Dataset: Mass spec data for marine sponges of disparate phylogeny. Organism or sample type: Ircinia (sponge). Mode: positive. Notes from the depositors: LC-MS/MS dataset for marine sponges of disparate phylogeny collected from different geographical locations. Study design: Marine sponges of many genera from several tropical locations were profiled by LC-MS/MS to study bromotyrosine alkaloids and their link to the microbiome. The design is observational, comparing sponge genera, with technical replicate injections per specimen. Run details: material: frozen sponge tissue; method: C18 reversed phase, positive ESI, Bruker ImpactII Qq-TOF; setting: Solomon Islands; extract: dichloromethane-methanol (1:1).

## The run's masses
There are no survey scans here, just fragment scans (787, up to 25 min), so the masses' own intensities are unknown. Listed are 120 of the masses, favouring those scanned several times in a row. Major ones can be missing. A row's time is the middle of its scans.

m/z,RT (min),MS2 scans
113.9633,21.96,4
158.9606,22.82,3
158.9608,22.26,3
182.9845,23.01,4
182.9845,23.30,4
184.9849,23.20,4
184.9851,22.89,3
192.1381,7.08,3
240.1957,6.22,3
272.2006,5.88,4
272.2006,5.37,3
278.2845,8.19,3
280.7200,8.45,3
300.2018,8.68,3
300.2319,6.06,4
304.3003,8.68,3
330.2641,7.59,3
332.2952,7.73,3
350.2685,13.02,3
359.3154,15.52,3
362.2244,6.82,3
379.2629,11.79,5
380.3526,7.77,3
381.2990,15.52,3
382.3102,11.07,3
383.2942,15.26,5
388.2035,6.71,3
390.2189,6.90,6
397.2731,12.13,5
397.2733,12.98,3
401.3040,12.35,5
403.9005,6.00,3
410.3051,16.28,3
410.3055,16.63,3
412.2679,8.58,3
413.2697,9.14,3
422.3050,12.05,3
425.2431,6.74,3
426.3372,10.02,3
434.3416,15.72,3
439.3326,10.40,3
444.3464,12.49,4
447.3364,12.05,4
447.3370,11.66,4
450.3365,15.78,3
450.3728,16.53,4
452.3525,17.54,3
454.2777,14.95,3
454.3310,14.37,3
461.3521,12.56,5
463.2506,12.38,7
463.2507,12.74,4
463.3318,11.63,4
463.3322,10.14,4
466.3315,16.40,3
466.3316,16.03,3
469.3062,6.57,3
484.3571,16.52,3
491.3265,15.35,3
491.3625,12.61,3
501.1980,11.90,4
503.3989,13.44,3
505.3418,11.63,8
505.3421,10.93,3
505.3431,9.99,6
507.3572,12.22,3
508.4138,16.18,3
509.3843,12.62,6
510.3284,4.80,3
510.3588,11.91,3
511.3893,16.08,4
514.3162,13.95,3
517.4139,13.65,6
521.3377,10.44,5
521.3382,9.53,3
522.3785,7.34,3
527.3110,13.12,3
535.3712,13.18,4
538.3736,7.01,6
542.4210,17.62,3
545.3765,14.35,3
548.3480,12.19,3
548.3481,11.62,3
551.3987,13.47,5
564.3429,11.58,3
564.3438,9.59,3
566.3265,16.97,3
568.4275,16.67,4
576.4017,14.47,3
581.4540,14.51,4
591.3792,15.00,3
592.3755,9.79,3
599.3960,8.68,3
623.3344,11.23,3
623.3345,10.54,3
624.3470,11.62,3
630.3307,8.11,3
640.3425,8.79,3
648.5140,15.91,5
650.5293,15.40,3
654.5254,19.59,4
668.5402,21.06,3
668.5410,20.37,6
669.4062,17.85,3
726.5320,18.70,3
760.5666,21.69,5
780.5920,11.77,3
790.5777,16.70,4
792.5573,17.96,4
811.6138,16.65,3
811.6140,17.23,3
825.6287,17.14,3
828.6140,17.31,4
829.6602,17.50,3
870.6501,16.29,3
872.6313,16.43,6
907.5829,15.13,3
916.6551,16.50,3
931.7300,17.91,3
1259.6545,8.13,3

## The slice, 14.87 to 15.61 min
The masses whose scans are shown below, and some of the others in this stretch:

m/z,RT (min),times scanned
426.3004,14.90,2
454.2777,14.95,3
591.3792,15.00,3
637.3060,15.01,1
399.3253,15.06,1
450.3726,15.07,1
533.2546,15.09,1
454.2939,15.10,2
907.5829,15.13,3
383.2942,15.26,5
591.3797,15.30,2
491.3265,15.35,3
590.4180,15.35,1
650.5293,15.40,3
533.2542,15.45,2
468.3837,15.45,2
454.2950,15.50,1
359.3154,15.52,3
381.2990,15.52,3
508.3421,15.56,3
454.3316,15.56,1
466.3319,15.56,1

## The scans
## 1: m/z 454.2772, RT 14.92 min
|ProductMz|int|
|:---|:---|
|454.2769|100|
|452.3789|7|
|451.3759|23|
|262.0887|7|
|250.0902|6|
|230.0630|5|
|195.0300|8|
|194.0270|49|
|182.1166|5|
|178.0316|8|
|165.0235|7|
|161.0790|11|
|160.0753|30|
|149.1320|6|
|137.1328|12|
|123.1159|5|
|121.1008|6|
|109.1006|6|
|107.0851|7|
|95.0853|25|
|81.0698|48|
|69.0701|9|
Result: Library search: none. No confident formula. Fragments with one fitting formula: 149.1320 C11H17+, 137.1328 C10H17+, 121.1008 C9H13+, 109.1006 C8H13+, 107.0851 C8H11+, 95.0853 C7H11+, 81.0698 C6H9+, 69.0701 C5H9+.

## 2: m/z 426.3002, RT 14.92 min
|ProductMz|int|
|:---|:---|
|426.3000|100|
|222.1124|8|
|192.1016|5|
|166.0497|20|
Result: Ion C27H40NO3+, likely [M+H]+ of C27H39NO3; structure open.
Peak formulas, by exact mass:
- m/z 426.3000 C27H40NO3+ precursor
- m/z 222.1124 C12H16NO3+
- m/z 192.1016 C11H14NO2+
- m/z 166.0497 C8H8NO3+
Possible structures for C27H39NO3 [M+H]+ (probability):
- CCCCCC=CCC=CCC=CCC=CCCCCc1cc(N)c(O)c(C(=O)O)c1 (13%)
- not listed (87%)

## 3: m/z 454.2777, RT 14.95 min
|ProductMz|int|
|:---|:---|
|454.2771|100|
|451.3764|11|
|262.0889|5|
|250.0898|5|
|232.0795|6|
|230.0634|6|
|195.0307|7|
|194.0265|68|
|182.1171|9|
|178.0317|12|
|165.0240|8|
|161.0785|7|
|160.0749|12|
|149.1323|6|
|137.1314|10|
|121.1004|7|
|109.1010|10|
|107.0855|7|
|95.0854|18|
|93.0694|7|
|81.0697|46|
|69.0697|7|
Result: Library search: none. No confident formula. Fragments with one fitting formula: 149.1323 C11H17+, 109.1010 C8H13+, 107.0855 C8H11+, 95.0854 C7H11+, 93.0694 C7H9+, 81.0697 C6H9+, 69.0697 C5H9+.

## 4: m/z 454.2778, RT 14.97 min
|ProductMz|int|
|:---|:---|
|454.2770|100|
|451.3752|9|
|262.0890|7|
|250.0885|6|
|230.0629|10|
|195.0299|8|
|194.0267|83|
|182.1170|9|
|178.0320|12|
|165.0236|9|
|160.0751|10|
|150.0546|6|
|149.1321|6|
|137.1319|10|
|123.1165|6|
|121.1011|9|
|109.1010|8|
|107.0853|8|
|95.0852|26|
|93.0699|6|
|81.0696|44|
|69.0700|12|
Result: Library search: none. Formula candidates: C28H40NO2S+, score 0.30. Fragments with one fitting formula: 149.1321 C11H17+, 137.1319 C10H17+, 123.1165 C9H15+, 121.1011 C9H13+, 109.1010 C8H13+, 107.0853 C8H11+, 95.0852 C7H11+, 93.0699 C7H9+, 81.0696 C6H9+, 69.0700 C5H9+.

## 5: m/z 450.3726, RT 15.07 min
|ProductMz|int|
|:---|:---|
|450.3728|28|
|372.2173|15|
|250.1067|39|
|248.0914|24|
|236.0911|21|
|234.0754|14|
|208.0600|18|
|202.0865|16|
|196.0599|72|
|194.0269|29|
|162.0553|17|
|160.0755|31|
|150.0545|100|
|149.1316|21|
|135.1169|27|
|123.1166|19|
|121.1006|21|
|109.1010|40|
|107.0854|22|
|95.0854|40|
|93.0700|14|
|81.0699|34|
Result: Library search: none. No confident formula. Fragments with one fitting formula: 135.1169 C10H15+, 123.1166 C9H15+, 121.1006 C9H13+, 109.1010 C8H13+, 107.0854 C8H11+, 95.0854 C7H11+, 93.0700 C7H9+, 81.0699 C6H9+.

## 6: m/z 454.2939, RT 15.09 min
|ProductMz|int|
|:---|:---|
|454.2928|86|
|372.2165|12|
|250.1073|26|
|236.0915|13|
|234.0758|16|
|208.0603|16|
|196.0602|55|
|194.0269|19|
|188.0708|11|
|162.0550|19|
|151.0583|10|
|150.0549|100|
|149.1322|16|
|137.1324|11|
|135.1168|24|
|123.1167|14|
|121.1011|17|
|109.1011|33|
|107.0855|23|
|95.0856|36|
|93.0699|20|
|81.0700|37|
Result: Tentative composition C21H45NO7P+. The call may need more than this one scan.
Peak formulas, by exact mass:
- m/z 454.2928 C21H45NO7P+ precursor
- m/z 372.2165 C15H35NO7P+ (C6H10 lost)
- m/z 196.0602 C9H10NO4+
- m/z 188.0708 C11H10NO2+
- m/z 162.0550 C9H8NO2+
- m/z 150.0549 C8H8NO2+
- m/z 149.1322 C11H17+
- m/z 137.1324 C10H17+
- m/z 135.1168 C10H15+
- m/z 123.1167 C9H15+
- m/z 121.1011 C9H13+
- m/z 109.1011 C8H13+
- m/z 107.0855 C8H11+
- m/z 95.0856 C7H11+
- m/z 93.0699 C7H9+
- m/z 81.0700 C6H9+

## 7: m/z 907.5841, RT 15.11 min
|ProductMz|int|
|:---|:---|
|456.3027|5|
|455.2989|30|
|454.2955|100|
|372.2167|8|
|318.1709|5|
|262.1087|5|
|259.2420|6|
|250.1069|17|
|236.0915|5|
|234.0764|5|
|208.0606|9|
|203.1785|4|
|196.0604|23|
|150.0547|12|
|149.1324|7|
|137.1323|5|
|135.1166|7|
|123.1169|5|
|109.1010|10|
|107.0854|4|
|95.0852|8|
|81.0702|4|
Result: The ion at 454.2955 would be the monomer if this is a proton-bound dimer. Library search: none. No confident formula. Fragments with one fitting formula: 149.1324 C11H17+, 135.1166 C10H15+, 123.1169 C9H15+, 109.1010 C8H13+, 95.0852 C7H11+.

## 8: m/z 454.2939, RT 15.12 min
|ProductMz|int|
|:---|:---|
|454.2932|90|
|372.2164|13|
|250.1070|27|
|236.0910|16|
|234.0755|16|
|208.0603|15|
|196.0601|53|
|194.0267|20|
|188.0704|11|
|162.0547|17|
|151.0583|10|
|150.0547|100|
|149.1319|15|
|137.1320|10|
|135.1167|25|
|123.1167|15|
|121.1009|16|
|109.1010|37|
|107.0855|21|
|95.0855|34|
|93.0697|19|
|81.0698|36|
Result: Tentative composition C21H45NO7P+. The call may need more than this one scan.
Peak formulas, by exact mass:
- m/z 454.2932 C21H45NO7P+ precursor
- m/z 372.2164 C15H35NO7P+ (C6H10 lost)
- m/z 196.0601 C9H10NO4+
- m/z 188.0704 C11H10NO2+
- m/z 162.0547 C9H8NO2+
- m/z 150.0547 C8H8NO2+
- m/z 149.1319 C11H17+
- m/z 137.1320 C10H17+
- m/z 135.1167 C10H15+
- m/z 123.1167 C9H15+
- m/z 121.1009 C9H13+
- m/z 109.1010 C8H13+
- m/z 107.0855 C8H11+
- m/z 95.0855 C7H11+
- m/z 93.0697 C7H9+
- m/z 81.0698 C6H9+

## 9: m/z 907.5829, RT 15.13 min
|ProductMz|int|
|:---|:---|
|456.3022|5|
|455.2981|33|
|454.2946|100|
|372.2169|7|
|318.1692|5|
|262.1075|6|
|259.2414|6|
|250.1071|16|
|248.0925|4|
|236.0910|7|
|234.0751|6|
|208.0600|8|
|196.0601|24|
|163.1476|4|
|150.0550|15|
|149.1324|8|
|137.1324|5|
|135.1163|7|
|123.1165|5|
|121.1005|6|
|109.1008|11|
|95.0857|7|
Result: The ion at 454.2946 would be the monomer if this is a proton-bound dimer. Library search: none. No confident formula. Fragments with one fitting formula: 149.1324 C11H17+, 135.1163 C10H15+, 109.1008 C8H13+, 95.0857 C7H11+.

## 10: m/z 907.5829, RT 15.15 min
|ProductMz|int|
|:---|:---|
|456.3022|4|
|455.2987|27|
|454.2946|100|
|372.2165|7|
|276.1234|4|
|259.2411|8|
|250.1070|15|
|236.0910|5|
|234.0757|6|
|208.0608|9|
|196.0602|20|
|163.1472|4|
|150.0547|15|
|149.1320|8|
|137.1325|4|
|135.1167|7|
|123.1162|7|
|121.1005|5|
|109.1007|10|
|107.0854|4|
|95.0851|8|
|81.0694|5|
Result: The ion at 454.2946 would be the monomer if this is a proton-bound dimer. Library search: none. No confident formula. Fragments with one fitting formula: 149.1320 C11H17+, 135.1167 C10H15+, 123.1162 C9H15+, 109.1007 C8H13+, 95.0851 C7H11+, 81.0694 C6H9+.

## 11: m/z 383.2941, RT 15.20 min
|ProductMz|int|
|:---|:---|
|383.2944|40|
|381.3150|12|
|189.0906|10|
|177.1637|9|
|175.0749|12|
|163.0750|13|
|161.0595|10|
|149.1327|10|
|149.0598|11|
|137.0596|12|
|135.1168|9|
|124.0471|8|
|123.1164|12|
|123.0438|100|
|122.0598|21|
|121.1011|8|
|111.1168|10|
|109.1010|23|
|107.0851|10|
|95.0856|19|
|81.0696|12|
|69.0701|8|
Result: Ion C26H39O2+, likely [M+H]+ of C26H38O2; structure open.
Peak formulas, by exact mass:
- m/z 383.2944 C26H39O2+ precursor
- m/z 189.0906 C12H13O2+
- m/z 177.1637 C13H21+
- m/z 175.0749 C11H11O2+
- m/z 163.0750 C10H11O2+
- m/z 161.0595 C10H9O2+
- m/z 149.1327 C11H17+
- m/z 149.0598 C9H9O2+
- m/z 137.0596 C8H9O2+
- m/z 135.1168 C10H15+
- m/z 123.1164 C9H15+
- m/z 123.0438 C7H7O2+
- m/z 121.1011 C9H13+
- m/z 111.1168 C8H15+
- m/z 109.1010 C8H13+
- m/z 107.0851 C8H11+
- m/z 95.0856 C7H11+
- m/z 81.0696 C6H9+
- m/z 69.0701 C5H9+
Possible structures for C26H38O2 [M+H]+ (probability):
- desmethyl tocotrienol, CC(C)=CCCC(C)=CCCC(C)=CCCC1(C)CCc2cc(O)ccc2O1 (12%)
- CC(C)=CCCC(C)=CCCC(C)=CCCC1(C)CCc2cccc(O)c2O1 (5%)
- CC(C)=CCCC(C)=CCC(Cc1cc(O)ccc1O)=C(C)CCC=C(C)C (5%)
- CC(C)=CCCC(C)=CCCC(C)=CCCC(C)=CCc1ccc(O)c(O)c1 (3%)
- not listed (75%)

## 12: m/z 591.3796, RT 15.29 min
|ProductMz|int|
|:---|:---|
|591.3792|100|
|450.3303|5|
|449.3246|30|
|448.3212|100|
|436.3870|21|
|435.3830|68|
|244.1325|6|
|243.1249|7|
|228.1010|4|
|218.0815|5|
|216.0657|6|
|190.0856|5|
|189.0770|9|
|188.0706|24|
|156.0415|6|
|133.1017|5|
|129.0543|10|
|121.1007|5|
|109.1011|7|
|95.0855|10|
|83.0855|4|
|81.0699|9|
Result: Ion C36H51N2O5+, likely [M+H]+ of C36H50N2O5; structure open.
Peak formulas, by exact mass:
- m/z 591.3792 C36H51N2O5+ precursor
- m/z 448.3212 C30H42NO2+
- m/z 244.1325 C15H18NO2+
- m/z 228.1010 C14H14NO2+
- m/z 218.0815 C12H12NO3+
- m/z 216.0657 C12H10NO3+
- m/z 190.0856 C11H12NO2+
- m/z 188.0706 C11H10NO2+
- m/z 133.1017 C10H13+
- m/z 129.0543 C6H9O3+
- m/z 121.1007 C9H13+
- m/z 109.1011 C8H13+
- m/z 95.0855 C7H11+
- m/z 83.0855 C6H11+
- m/z 81.0699 C6H9+

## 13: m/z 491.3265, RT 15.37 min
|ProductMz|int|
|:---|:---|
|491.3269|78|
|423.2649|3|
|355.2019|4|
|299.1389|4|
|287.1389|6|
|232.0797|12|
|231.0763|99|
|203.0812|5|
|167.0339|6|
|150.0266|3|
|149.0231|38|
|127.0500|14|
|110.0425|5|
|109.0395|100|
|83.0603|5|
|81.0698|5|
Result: Ion C31H43N2O3+, likely [M+H]+ of C31H42N2O3; structure open.
Peak formulas, by exact mass:
- m/z 491.3269 C31H43N2O3+ precursor
- m/z 355.2019 C21H27N2O3+
- m/z 287.1389 C16H19N2O3+
- m/z 231.0763 C12H11N2O3+
- m/z 203.0812 C11H11N2O2+
- m/z 149.0231 C8H5O3+
- m/z 127.0500 C5H7N2O2+
- m/z 109.0395 C5H5N2O+
- m/z 83.0603 C4H7N2+
- m/z 81.0698 C6H9+

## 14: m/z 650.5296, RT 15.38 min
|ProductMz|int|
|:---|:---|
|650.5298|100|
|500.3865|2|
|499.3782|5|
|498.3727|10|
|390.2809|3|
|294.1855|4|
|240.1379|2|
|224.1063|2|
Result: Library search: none. Formula candidates: C46H68NO+, score 0.29.

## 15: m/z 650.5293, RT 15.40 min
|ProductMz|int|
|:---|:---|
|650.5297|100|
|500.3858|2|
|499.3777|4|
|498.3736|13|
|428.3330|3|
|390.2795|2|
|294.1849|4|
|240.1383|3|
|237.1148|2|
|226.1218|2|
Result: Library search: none. Formula candidates: C46H68NO+, score 0.27.

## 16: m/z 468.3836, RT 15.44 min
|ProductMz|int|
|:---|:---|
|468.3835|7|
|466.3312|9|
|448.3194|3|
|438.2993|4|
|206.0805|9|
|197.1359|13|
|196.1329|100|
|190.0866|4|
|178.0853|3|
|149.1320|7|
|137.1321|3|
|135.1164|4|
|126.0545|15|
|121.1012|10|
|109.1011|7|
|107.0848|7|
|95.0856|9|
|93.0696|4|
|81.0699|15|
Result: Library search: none. Formula candidates: C31H50NO2+, score 0.60. Top candidate: [M+H]+ of C31H49NO2. If C31H50NO2+: fragments: 196.1329 C11H18NO2+, 190.0866 C11H12NO2+, 149.1320 C11H17+, 135.1164 C10H15+, 126.0545 C6H8NO2+, 121.1012 C9H13+, 109.1011 C8H13+, 107.0848 C8H11+, 95.0856 C7H11+, 93.0696 C7H9+, 81.0699 C6H9+.

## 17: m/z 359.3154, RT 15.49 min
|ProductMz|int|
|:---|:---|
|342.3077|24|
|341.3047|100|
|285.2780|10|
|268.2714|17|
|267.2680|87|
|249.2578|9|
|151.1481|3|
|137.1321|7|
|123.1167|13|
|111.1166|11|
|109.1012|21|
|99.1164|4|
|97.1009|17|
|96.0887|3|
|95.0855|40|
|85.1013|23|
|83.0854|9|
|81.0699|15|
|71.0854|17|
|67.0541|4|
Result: C21H42O4, [M+H]+: MG 18:0 or an isomer (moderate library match). Branching and the place of the chain on the backbone are not determined.
Peak formulas, by exact mass:
- m/z 341.3047 C21H41O3+ (H2O lost)
- m/z 285.2780 C18H37O2+ (C3H6O2 lost)
- m/z 267.2680 C18H35O+ (C3H8O3 lost)
- m/z 249.2578 C18H33+
- m/z 151.1481 C11H19+
- m/z 137.1321 C10H17+
- m/z 123.1167 C9H15+
- m/z 111.1166 C8H15+
- m/z 109.1012 C8H13+
- m/z 99.1164 C7H15+
- m/z 97.1009 C7H13+
- m/z 95.0855 C7H11+
- m/z 85.1013 C6H13+
- m/z 83.0854 C6H11+
- m/z 81.0699 C6H9+
- m/z 71.0854 C5H11+
- m/z 67.0541 C5H7+

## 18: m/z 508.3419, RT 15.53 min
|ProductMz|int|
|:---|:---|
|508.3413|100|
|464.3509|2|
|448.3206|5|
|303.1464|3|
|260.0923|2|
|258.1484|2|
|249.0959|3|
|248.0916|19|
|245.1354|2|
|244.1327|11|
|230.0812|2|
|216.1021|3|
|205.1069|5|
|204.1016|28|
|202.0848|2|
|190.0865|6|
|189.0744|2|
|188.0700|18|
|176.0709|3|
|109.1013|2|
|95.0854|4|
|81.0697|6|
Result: Ion C32H46NO4+, likely [M+H]+ of C32H45NO4; structure open.
Peak formulas, by exact mass:
- m/z 508.3413 C32H46NO4+ precursor
- m/z 464.3509 C31H46NO2+ (CO2 lost)
- m/z 448.3206 C30H42NO2+ (C2H4O2 lost)
- m/z 260.0923 C14H14NO4+
- m/z 258.1484 C16H20NO2+
- m/z 248.0916 C13H14NO4+
- m/z 244.1327 C15H18NO2+
- m/z 230.0812 C13H12NO3+
- m/z 216.1021 C13H14NO2+
- m/z 204.1016 C12H14NO2+
- m/z 202.0848 C12H12NO2+
- m/z 190.0865 C11H12NO2+
- m/z 188.0700 C11H10NO2+
- m/z 176.0709 C10H10NO2+
- m/z 109.1013 C8H13+
- m/z 95.0854 C7H11+
- m/z 81.0697 C6H9+

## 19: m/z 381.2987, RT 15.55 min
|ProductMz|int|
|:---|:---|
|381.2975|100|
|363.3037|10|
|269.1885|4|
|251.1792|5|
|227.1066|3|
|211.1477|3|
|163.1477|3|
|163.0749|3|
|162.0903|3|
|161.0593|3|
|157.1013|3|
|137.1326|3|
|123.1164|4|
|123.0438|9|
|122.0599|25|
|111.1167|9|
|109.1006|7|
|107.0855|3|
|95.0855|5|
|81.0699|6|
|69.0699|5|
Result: Elutes with scan 17, and together they fit one molecule, C21H42O4, as [M+H]+ there and [M+Na]+ here. So this ion is probably C21H42NaO4+.

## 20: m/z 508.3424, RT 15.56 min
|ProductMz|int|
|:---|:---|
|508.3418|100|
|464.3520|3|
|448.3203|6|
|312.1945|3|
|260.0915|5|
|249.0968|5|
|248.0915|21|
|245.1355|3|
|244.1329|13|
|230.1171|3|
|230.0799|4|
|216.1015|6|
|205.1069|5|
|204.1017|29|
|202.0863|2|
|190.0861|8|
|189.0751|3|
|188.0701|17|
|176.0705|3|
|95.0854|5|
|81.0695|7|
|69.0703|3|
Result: Ion C32H46NO4+, likely [M+H]+ of C32H45NO4; structure open.
Peak formulas, by exact mass:
- m/z 508.3418 C32H46NO4+ precursor
- m/z 464.3520 C31H46NO2+ (CO2 lost)
- m/z 448.3203 C30H42NO2+ (C2H4O2 lost)
- m/z 312.1945 C20H26NO2+
- m/z 260.0915 C14H14NO4+
- m/z 248.0915 C13H14NO4+
- m/z 244.1329 C15H18NO2+
- m/z 230.1171 C14H16NO2+
- m/z 230.0799 C13H12NO3+
- m/z 216.1015 C13H14NO2+
- m/z 204.1017 C12H14NO2+
- m/z 202.0863 C12H12NO2+
- m/z 190.0861 C11H12NO2+
- m/z 188.0701 C11H10NO2+
- m/z 176.0705 C10H10NO2+
- m/z 95.0854 C7H11+
- m/z 81.0695 C6H9+
- m/z 69.0703 C5H9+

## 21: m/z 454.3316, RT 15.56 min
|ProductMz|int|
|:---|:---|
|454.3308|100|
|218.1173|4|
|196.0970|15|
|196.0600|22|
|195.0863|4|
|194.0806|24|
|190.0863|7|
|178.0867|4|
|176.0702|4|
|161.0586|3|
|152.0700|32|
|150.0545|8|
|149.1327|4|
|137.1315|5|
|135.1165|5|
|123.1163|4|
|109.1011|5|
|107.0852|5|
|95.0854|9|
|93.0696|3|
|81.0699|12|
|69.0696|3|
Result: Ion C29H44NO3+, likely [M+H]+ of C29H43NO3; structure open. A better scan would help confirm this.
Peak formulas, by exact mass:
- m/z 454.3308 C29H44NO3+ precursor
- m/z 218.1173 C13H16NO2+
- m/z 196.0970 C10H14NO3+
- m/z 194.0806 C10H12NO3+
- m/z 190.0863 C11H12NO2+
- m/z 178.0867 C10H12NO2+
- m/z 176.0702 C10H10NO2+
- m/z 161.0586 C10H9O2+
- m/z 152.0700 C8H10NO2+
- m/z 150.0545 C8H8NO2+
- m/z 149.1327 C11H17+
- m/z 137.1315 C10H17+
- m/z 135.1165 C10H15+
- m/z 123.1163 C9H15+
- m/z 109.1011 C8H13+
- m/z 107.0852 C8H11+
- m/z 95.0854 C7H11+
- m/z 93.0696 C7H9+
- m/z 81.0699 C6H9+
- m/z 69.0696 C5H9+

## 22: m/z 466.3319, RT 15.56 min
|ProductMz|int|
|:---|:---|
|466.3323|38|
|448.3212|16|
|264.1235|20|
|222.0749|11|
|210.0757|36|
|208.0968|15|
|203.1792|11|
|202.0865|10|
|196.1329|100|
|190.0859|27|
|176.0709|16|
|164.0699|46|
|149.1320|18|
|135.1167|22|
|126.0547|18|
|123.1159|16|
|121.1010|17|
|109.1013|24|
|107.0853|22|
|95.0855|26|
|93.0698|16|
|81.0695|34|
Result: Tentative composition C28H45NNaO3+. Another ion of the same compound would help confirm this.
Peak formulas, by exact mass:
- m/z 466.3323 C28H45NNaO3+ precursor
- m/z 448.3212 C28H43NNaO2+ (H2O lost)
- m/z 208.0968 C11H14NO3+
- m/z 203.1792 C15H23+
- m/z 202.0865 C12H12NO2+
- m/z 196.1329 C11H18NO2+
- m/z 190.0859 C11H12NO2+
- m/z 176.0709 C10H10NO2+
- m/z 164.0699 C9H10NO2+
- m/z 149.1320 C11H17+
- m/z 135.1167 C10H15+
- m/z 126.0547 C6H8NO2+
- m/z 123.1159 C9H15+
- m/z 121.1010 C9H13+
- m/z 109.1013 C8H13+
- m/z 107.0853 C8H11+
- m/z 95.0855 C7H11+
- m/z 93.0698 C7H9+
- m/z 81.0695 C6H9+

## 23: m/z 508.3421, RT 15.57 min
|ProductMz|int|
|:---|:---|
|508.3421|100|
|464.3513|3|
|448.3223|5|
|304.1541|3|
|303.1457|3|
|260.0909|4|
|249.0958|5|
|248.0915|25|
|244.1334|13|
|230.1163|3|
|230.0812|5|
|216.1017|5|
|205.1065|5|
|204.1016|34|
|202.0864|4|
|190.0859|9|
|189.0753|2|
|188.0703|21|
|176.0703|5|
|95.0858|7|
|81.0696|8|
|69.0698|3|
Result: Ion C32H46NO4+, likely [M+H]+ of C32H45NO4; structure open.
Peak formulas, by exact mass:
- m/z 508.3421 C32H46NO4+ precursor
- m/z 464.3513 C31H46NO2+ (CO2 lost)
- m/z 448.3223 C30H42NO2+ (C2H4O2 lost)
- m/z 304.1541 C17H22NO4+
- m/z 260.0909 C14H14NO4+
- m/z 248.0915 C13H14NO4+
- m/z 244.1334 C15H18NO2+
- m/z 230.1163 C14H16NO2+
- m/z 230.0812 C13H12NO3+
- m/z 216.1017 C13H14NO2+
- m/z 204.1016 C12H14NO2+
- m/z 202.0864 C12H12NO2+
- m/z 190.0859 C11H12NO2+
- m/z 188.0703 C11H10NO2+
- m/z 176.0703 C10H10NO2+
- m/z 95.0858 C7H11+
- m/z 81.0696 C6H9+
- m/z 69.0698 C5H9+

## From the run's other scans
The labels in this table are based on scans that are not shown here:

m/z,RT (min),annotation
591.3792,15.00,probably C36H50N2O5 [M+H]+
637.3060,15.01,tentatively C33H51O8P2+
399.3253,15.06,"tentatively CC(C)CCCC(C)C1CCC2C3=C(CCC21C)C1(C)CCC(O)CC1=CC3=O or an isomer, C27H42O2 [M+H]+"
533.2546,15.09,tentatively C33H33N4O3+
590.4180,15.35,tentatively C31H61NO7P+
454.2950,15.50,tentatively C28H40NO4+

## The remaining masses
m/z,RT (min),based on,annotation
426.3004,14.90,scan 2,probably C27H39NO3 [M+H]+
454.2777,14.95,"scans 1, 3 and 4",no label
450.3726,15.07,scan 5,no label
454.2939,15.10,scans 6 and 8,tentatively C21H45NO7P+
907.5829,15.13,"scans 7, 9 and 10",no label
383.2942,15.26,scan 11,probably C26H38O2 [M+H]+
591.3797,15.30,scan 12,probably C36H50N2O5 [M+H]+
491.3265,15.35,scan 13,probably C31H42N2O3 [M+H]+
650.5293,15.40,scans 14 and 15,no label
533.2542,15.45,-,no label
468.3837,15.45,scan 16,no label
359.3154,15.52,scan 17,"tentatively MG 18:0 or an isomer, C21H42O4 [M+H]+"
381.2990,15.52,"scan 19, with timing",probably [M+Na]+ of the molecule that gives 359.3154 (tentatively MG 18:0 or an isomer)
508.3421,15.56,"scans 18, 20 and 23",probably C32H45NO4 [M+H]+
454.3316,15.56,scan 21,probably C29H43NO3 [M+H]+
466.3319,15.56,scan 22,tentatively C28H45NNaO3+

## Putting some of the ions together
- At 15.52 min, 2 masses probably come from one molecule, tentatively MG 18:0 or an isomer (C21H42O4): 359.3154 [M+H]+ and 381.2990 [M+Na]+.